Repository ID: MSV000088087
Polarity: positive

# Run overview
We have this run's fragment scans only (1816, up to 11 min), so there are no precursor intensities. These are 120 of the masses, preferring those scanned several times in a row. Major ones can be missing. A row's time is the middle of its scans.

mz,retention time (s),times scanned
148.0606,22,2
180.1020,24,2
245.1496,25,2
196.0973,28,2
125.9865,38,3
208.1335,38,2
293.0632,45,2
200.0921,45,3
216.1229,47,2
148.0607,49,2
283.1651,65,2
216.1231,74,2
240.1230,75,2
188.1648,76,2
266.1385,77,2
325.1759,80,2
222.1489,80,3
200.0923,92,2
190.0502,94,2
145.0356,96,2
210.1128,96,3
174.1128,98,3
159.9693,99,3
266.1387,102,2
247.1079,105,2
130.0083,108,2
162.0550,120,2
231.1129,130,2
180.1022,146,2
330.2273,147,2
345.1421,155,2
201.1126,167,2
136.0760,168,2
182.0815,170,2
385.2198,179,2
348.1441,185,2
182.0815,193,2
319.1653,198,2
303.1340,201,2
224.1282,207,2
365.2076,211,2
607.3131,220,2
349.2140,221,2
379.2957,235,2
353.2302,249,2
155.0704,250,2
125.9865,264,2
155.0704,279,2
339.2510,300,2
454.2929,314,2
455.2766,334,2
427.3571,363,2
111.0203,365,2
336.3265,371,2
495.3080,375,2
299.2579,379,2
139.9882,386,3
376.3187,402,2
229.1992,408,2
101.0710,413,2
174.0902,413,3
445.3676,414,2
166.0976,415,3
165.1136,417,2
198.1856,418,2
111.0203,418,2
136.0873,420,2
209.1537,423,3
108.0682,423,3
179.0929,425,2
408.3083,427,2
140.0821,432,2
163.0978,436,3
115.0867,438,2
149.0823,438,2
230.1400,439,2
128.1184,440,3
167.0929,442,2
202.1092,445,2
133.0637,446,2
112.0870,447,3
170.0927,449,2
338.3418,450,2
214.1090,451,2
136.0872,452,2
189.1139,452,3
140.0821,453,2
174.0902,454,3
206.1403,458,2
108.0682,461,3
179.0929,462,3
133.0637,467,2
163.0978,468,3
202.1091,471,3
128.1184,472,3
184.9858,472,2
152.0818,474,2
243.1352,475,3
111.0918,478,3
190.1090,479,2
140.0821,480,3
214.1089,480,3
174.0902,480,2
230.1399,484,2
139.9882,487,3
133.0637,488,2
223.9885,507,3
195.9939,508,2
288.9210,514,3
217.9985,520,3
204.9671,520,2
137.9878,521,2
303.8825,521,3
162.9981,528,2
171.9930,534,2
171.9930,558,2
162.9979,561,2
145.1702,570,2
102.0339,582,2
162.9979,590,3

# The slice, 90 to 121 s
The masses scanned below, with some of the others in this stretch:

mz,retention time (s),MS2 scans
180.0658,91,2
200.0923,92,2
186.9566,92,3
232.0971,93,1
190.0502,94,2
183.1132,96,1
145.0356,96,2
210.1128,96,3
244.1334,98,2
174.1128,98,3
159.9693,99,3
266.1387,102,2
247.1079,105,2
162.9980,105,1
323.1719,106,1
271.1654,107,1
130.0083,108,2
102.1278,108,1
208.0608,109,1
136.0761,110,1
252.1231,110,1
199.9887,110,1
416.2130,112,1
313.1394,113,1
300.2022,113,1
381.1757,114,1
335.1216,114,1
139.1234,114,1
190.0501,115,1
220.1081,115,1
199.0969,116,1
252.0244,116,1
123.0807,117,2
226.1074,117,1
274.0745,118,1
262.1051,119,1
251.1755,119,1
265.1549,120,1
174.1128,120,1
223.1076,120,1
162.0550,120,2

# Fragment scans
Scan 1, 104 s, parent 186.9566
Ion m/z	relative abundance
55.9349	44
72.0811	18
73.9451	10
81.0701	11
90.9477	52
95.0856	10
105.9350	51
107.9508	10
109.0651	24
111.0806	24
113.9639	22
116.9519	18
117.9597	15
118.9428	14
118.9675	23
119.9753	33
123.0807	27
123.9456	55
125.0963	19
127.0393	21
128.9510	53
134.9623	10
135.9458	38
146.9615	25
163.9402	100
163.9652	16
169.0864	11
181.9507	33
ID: Likely inorganic or metal-containing ion. Estimated probability 0.80.

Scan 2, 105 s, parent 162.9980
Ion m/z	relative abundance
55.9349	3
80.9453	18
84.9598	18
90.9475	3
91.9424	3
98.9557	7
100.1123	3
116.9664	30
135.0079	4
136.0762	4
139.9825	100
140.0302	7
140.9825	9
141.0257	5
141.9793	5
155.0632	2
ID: Likely inorganic or metal-containing ion. Estimated probability 0.80.

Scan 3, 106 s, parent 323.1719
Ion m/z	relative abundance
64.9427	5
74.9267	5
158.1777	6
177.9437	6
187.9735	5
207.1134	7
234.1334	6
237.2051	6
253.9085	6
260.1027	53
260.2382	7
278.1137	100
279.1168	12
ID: Losses from the precursor: C2H7N to 278.1137. Formula candidates: C15H23N4O4+, score 0.21. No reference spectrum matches.

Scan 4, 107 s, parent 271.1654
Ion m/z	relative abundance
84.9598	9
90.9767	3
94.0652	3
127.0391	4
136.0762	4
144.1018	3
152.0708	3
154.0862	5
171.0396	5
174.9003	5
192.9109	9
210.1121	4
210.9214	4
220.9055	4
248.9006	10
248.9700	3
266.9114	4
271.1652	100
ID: Best ion formula, uncertain: C13H23N2O4+. A better scan would help confirm this.

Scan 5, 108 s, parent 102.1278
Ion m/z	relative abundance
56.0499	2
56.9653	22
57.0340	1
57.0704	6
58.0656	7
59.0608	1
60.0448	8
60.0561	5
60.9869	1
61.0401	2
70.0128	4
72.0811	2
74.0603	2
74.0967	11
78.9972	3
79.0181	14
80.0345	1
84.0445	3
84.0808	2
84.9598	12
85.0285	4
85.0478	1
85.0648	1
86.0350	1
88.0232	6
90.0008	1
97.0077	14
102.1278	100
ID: Losses from the precursor: C2H4 to 74.0967, C2H7N to 57.0704. Fragment formulas: 74.0967 C4H12N+, 72.0811 C4H10N+, 58.0656 C3H8N+, 57.0704 C4H9+. Ion C6H16N+, likely [M+H]+ of C6H15N; structure open.

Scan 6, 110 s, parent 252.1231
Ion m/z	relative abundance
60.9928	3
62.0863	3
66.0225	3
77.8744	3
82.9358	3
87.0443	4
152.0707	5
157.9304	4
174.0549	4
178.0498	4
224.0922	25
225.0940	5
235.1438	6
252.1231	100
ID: Losses from the precursor: C2H4 to 224.0922. Ion C13H18NO4+, likely [M+H]+ of C13H17NO4; structure open. Estimated probability 0.85.
Possible structures for C13H17NO4 [M+H]+ (probability):
- CCOC(=O)c1cc(C(=O)OCC)c(C)nc1C, p=24%
- not listed, p=76%

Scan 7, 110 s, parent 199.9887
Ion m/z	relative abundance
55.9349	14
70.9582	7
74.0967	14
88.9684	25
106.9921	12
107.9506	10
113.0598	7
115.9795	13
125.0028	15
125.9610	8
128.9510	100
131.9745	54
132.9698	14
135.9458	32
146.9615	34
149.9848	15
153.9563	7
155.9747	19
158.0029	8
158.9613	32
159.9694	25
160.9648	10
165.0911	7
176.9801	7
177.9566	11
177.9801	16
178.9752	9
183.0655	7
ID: Likely inorganic or metal-containing ion. Estimated probability 0.80.

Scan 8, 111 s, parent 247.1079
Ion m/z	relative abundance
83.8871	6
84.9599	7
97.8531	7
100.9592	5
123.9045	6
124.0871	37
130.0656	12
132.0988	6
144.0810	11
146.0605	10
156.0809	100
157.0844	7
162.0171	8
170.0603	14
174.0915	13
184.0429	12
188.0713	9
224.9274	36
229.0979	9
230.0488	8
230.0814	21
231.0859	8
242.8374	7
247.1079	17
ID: Losses from the precursor: NH3 to 230.0814. Ion C13H15N2O3+, likely [M+H]+ of C13H14N2O3; structure open. Estimated probability 0.89.
Possible structures for C13H14N2O3 [M+H]+ (probability):
- O=C(O)C1Cc2c([nH]c3ccccc23)C(CO)N1, p=28%
- N-Acetyltryptophan, CC(=O)NC(Cc1c[nH]c2ccccc12)C(=O)O, p=4%
- not listed, p=68%

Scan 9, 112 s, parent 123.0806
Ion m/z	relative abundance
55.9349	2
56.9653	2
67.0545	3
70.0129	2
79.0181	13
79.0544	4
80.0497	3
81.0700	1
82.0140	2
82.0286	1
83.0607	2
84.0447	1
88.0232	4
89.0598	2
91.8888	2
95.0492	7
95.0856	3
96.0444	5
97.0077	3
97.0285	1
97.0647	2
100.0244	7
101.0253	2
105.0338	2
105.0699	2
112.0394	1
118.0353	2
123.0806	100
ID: Losses from the precursor: H2O to 105.0699, CO to 95.0856, C2H4 to 95.0492, C2H2O to 81.0700. Ion C8H11O+, likely [M+H]+ of C8H10O; structure open.

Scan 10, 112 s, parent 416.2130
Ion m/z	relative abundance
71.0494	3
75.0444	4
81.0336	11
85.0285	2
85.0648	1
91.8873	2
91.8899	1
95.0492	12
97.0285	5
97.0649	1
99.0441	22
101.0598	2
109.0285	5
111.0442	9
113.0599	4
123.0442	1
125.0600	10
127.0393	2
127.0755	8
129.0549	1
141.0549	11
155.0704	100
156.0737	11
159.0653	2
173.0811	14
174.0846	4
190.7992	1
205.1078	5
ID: Assigned ions: 155.0704 C8H11O3+, 99.0441 C5H7O2+. Ion C16H34NO11+, likely [M+NH4]+ of C16H30O11; structure open. Estimated probability 0.88. Likely class: Organooxygen compounds.

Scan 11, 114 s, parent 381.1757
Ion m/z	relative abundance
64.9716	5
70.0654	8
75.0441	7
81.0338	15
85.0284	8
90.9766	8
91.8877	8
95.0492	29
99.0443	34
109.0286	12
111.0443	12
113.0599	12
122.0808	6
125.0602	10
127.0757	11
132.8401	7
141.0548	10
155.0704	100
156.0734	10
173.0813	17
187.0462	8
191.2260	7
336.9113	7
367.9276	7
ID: Appears at about the same time as scan 10, and together they fit one molecule, C16H30O11, as [M+NH4]+ there and [M+H-H2O]+ here. So this ion is probably C16H29O10+.

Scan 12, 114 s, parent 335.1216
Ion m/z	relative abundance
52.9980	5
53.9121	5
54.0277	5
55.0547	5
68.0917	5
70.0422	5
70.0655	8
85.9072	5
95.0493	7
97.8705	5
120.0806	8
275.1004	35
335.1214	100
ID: Losses from the precursor: C2H4O2 to 275.1004. Best ion formula, uncertain: C14H20N2NaO6+. A better scan would help confirm this. Estimated probability 0.73.

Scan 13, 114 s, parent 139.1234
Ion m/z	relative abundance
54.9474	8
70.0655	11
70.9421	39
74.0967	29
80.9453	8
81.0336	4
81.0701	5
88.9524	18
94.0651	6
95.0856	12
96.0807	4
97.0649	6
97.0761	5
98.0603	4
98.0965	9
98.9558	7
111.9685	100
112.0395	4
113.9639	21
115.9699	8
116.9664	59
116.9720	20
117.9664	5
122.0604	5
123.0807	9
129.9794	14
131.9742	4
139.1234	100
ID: Best ion formula, uncertain: C8H15N2+. The call may need more than this one scan. Much of the strong signal is not assigned to this ion.

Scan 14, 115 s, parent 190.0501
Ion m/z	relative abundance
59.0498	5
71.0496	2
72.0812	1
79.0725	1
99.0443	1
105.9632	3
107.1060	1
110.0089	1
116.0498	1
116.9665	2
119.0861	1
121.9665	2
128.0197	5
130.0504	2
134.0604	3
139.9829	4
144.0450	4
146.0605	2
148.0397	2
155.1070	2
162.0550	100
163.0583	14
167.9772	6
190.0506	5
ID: Losses from the precursor: CO to 162.0550. [M+H]+ of C10H7NO3; best candidate, uncertain: Kynurenic acid, O=C(O)c1cc(=O)c2ccccc2[nH]1. Estimated probability 0.54. Likely class: Quinolines and derivatives.
Possible structures for C10H7NO3 [M+H]+ (probability):
- Kynurenic acid, O=C(O)c1cc(=O)c2ccccc2[nH]1, p=54%
- 8-hydroxy-2-quinolinecarboxylic acid, O=C(O)c1ccc2cccc(O)c2n1, p=5%
- not listed, p=41%

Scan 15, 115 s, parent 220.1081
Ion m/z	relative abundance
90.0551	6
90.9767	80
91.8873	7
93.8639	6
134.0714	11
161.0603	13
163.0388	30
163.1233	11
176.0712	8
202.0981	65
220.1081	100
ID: Losses from the precursor: H2O to 202.0981. Fragments: 202.0981 C11H12N3O+, 176.0712 C10H10NO2+, 161.0603 C10H9O2+, 134.0714 C7H8N3+, 90.0551 C3H8NO2+. Ion formula C11H14N3O2+; adduct and structure open. Estimated probability 0.95.

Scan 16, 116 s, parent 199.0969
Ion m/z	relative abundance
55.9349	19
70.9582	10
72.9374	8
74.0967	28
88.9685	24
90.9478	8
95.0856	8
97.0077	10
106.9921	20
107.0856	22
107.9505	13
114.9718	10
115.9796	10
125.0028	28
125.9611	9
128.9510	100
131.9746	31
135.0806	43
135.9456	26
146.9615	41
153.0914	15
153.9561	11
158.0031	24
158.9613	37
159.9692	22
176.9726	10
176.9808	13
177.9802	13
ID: Losses from the precursor: CH2O2 to 153.0914, CH2O2 + H2O to 135.0806. Assigned product ions: 135.0806 C9H11O+, 107.0856 C8H11+. Ion C10H15O4+, likely [M+H]+ of C10H14O4; structure open. Much of the strong signal is not assigned to this ion.

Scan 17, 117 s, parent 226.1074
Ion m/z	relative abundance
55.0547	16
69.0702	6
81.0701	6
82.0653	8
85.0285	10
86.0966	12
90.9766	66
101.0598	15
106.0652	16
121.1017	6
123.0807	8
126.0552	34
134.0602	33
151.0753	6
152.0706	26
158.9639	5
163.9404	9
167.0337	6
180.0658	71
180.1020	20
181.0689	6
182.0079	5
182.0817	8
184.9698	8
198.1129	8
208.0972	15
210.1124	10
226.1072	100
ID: Losses from the precursor: H2O to 208.0972, CO to 198.1129, CH2O2 to 180.1020, C2H6O to 180.0658. Ion C11H16NO4+, likely [M+H]+ of C11H15NO4; structure open. Estimated probability 0.77.

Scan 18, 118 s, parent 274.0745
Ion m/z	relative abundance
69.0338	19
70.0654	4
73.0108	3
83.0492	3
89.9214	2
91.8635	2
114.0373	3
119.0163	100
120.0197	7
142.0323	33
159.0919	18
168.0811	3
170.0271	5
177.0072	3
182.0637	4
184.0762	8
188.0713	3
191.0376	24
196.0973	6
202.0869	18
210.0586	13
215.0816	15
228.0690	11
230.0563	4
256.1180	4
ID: Losses from the precursor: CH2O2 to 228.0690, CH2O2 + H2O to 210.0586, C5H8O4 to 142.0323. Best ion formula, uncertain: C11H16NO5S+. Estimated probability 0.83.

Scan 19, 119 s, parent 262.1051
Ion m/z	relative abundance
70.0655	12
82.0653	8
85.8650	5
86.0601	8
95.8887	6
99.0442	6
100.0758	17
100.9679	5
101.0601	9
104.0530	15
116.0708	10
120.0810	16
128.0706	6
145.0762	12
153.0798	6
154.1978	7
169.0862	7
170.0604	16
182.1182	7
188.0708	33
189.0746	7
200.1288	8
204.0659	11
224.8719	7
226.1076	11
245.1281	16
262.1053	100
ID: Ion C12H17NNaO4+, likely [M+Na]+ of C12H17NO4; structure open. This ion alone may not settle the call. Estimated probability 0.87.

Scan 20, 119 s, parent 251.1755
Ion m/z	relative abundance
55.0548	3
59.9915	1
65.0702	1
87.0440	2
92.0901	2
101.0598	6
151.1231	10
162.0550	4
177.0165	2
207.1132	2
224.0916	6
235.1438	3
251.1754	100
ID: Fragment formulas: 151.1231 C9H15N2+, 101.0598 C5H9O2+, 55.0548 C4H7+. Best ion formula, uncertain: C14H23N2O2+. Estimated probability 0.80.

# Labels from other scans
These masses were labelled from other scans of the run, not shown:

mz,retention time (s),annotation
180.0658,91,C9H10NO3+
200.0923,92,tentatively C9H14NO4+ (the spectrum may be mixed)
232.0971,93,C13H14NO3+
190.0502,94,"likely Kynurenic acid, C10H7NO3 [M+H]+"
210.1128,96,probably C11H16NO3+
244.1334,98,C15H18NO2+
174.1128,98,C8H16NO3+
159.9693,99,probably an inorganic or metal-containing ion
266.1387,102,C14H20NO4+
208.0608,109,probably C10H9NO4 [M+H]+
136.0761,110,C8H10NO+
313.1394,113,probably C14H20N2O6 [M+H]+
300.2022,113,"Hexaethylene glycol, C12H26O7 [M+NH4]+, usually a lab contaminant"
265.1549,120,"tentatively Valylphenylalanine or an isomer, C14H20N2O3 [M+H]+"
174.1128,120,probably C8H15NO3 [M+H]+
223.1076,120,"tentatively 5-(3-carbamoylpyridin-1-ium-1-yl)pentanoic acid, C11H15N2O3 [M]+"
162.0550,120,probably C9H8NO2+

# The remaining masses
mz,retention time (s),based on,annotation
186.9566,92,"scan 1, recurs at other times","probably an inorganic or metal-containing ion (perhaps background, or a peak's tail)"
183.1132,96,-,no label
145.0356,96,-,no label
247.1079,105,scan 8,probably C13H14N2O3 [M+H]+
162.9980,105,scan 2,probably an inorganic or metal-containing ion
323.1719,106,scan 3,no label
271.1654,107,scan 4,tentatively C13H23N2O4+
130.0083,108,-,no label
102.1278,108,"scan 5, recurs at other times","probably C6H15N [M+H]+ (perhaps background, or a peak's tail)"
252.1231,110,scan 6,probably C13H17NO4 [M+H]+
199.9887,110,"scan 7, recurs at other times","probably an inorganic or metal-containing ion (perhaps background, or a peak's tail)"
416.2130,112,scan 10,probably C16H30O11 [M+NH4]+
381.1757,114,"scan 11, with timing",probably [M+H-H2O]+ of the molecule that gives 416.2130 (C16H30O11)
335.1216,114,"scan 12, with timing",probably [M+Na]+ of the molecule that gives 313.1394 (C14H20N2O6)
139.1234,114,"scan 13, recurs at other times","tentatively C8H15N2+ (the spectrum may be mixed) (perhaps background, or a peak's tail)"
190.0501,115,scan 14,"tentatively Kynurenic acid, C10H7NO3 [M+H]+"
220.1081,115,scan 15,C11H14N3O2+
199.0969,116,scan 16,probably C10H14O4 [M+H]+ (the spectrum may be mixed)
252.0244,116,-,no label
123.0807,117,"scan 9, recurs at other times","probably C8H10O [M+H]+ (perhaps background, or a peak's tail)"
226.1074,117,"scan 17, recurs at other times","probably C11H15NO4 [M+H]+ (perhaps background, or a peak's tail)"
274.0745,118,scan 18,tentatively C11H16NO5S+
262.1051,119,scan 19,probably C12H17NO4 [M+Na]+
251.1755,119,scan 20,tentatively C14H23N2O2+

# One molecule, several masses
- At 112 s, 2 masses probably come from one molecule, C16H30O11: 416.2130 [M+NH4]+ and 381.1757 [M+H-H2O]+.
- At 113 s, 2 masses probably come from one molecule, C14H20N2O6: 313.1394 [M+H]+ and 335.1216 [M+Na]+.